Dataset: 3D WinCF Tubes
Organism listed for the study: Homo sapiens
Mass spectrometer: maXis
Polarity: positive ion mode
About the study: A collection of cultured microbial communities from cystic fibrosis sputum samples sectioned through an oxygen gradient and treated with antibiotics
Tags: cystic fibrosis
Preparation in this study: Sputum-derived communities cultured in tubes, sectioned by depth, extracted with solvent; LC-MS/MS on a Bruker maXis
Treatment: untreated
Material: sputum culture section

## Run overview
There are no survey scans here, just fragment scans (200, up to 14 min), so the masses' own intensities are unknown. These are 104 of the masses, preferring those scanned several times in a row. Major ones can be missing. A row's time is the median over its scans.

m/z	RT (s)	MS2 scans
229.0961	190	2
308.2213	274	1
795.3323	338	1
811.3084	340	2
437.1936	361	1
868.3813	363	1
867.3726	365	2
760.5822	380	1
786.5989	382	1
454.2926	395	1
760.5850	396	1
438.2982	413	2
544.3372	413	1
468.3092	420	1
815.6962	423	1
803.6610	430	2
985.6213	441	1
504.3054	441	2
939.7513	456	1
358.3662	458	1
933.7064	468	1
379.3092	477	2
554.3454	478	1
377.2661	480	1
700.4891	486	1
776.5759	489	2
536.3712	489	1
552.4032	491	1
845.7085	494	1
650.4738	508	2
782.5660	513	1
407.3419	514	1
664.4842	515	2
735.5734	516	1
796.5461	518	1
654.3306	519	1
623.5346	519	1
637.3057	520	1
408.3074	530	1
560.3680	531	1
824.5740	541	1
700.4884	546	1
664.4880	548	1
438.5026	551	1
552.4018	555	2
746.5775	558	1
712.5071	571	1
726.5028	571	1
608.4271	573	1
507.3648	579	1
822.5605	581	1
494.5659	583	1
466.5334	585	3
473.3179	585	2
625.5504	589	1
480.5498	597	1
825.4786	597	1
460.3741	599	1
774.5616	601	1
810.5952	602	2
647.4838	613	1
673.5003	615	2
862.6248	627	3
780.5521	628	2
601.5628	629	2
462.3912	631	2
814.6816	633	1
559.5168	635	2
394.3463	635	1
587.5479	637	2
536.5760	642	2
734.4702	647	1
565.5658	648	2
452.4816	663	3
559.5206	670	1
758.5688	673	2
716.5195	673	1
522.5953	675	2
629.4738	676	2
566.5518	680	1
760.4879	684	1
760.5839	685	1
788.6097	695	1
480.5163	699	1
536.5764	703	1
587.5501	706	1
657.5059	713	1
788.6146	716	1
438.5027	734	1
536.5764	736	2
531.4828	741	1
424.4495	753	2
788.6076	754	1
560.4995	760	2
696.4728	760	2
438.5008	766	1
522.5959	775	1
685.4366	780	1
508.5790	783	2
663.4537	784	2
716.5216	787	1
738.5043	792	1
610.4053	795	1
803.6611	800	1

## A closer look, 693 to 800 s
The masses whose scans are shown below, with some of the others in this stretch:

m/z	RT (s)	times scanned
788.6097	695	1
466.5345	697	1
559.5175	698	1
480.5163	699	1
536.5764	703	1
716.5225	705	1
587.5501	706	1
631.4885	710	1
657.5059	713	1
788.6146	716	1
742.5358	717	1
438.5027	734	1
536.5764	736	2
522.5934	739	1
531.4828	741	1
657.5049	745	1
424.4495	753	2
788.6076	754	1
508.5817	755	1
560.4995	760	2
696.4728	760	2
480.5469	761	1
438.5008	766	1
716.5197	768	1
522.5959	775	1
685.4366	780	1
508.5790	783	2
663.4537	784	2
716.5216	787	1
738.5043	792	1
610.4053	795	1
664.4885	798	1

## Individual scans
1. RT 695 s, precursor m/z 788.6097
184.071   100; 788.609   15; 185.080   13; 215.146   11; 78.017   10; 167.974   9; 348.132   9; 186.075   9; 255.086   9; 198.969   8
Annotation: Tentatively the lipid PC 36:1 (C44H86NO8P, [M+H]+). Confidence 0.59.
Assigned peaks:
  788.609: precursor
  185.080: C9H13O4+

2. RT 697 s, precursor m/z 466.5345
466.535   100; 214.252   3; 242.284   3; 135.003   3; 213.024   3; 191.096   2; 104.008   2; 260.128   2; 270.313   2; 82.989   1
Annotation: Best ion formula, uncertain: C32H68N+.

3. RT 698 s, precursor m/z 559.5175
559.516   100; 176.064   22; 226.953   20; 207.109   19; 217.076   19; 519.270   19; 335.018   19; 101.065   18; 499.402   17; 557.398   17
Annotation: Best ion formula, uncertain: C34H68N2NaO2+. Another ion of the same compound would help confirm this. Some main peaks are unassigned, so the spectrum may be mixed.

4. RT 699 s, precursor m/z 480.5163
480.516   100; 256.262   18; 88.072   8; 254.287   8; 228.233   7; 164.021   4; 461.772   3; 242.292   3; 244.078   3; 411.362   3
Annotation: Best ion formula, uncertain: C32H66NO+. This scan alone may not settle the call.

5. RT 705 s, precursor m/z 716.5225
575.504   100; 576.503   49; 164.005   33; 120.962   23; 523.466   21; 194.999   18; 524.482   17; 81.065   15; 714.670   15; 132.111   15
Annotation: Best ion formula, uncertain: C39H75NO8P+.

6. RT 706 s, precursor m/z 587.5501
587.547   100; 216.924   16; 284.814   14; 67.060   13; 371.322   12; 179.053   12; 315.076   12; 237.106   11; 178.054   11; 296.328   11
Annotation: Best ion formula, uncertain: C36H72N2NaO2+. Another ion of the same compound would help confirm this.

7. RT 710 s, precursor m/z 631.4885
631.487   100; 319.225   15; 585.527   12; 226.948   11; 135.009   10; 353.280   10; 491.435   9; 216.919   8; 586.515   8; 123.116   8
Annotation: Best ion formula, uncertain: C37H68NaO6+. Another ion of the same compound would help confirm this.

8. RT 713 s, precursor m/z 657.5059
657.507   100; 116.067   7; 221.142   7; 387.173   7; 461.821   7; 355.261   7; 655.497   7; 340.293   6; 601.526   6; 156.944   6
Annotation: Best ion formula, uncertain: C39H70NaO6+. Another ion of the same compound would help confirm this.

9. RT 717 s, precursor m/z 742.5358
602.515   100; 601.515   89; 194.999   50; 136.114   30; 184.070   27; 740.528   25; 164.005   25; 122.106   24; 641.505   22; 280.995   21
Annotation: The ion is C41H77NO8P+.

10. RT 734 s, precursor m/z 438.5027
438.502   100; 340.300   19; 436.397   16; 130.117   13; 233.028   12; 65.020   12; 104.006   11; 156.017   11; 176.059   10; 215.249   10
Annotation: Best ion formula, uncertain: C30H64N+. This scan alone may not settle the call.

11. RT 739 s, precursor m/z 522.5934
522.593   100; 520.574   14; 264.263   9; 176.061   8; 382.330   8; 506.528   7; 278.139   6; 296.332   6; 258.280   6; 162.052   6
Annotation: Best ion formula, uncertain: C36H76N+. This scan alone may not settle the call.

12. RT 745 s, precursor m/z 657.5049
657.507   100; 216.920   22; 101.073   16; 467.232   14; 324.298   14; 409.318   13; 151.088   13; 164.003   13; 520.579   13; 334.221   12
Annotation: Best ion formula, uncertain: C39H70NaO6+. The call may need more than this one scan.

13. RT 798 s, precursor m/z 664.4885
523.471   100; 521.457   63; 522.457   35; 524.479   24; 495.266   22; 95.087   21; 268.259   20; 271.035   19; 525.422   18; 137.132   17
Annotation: Best ion formula, uncertain: C35H71NO8P+.

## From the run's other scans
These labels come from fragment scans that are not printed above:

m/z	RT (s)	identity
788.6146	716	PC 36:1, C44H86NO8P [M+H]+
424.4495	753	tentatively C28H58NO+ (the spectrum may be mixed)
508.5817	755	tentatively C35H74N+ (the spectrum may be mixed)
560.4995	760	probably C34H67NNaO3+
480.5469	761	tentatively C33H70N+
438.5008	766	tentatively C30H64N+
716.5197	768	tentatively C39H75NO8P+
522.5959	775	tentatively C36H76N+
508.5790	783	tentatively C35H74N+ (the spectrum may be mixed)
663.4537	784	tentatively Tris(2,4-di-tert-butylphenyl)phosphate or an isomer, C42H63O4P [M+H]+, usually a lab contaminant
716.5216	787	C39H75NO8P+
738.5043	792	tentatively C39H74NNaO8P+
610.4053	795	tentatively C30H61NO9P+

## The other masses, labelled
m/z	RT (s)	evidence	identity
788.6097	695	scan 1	tentatively PC 36:1, C44H86NO8P [M+H]+
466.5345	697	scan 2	tentatively C32H68N+
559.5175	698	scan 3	tentatively C34H68N2NaO2+ (the spectrum may be mixed)
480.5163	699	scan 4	tentatively C32H66NO+
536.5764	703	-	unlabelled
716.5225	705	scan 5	tentatively C39H75NO8P+
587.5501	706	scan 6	tentatively C36H72N2NaO2+
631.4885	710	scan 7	tentatively C37H68NaO6+
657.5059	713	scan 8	tentatively C39H70NaO6+
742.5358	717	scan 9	probably C41H77NO8P+
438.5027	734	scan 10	tentatively C30H64N+
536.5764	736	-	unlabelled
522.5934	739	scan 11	tentatively C36H76N+
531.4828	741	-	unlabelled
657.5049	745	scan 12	tentatively C39H70NaO6+
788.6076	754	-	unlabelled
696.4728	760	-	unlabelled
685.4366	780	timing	probably [M+Na]+ of the molecule that gives 663.4537 (tentatively Tris(2,4-di-tert-butylphenyl)phosphate or an isomer), usually a lab contaminant
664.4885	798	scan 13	tentatively C35H71NO8P+

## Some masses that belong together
- At 784 s, 2 masses probably come from one molecule, tentatively Tris(2,4-di-tert-butylphenyl)phosphate or an isomer (C42H63O4P), usually a lab contaminant: 663.4537 [M+H]+ and 685.4366 [M+Na]+.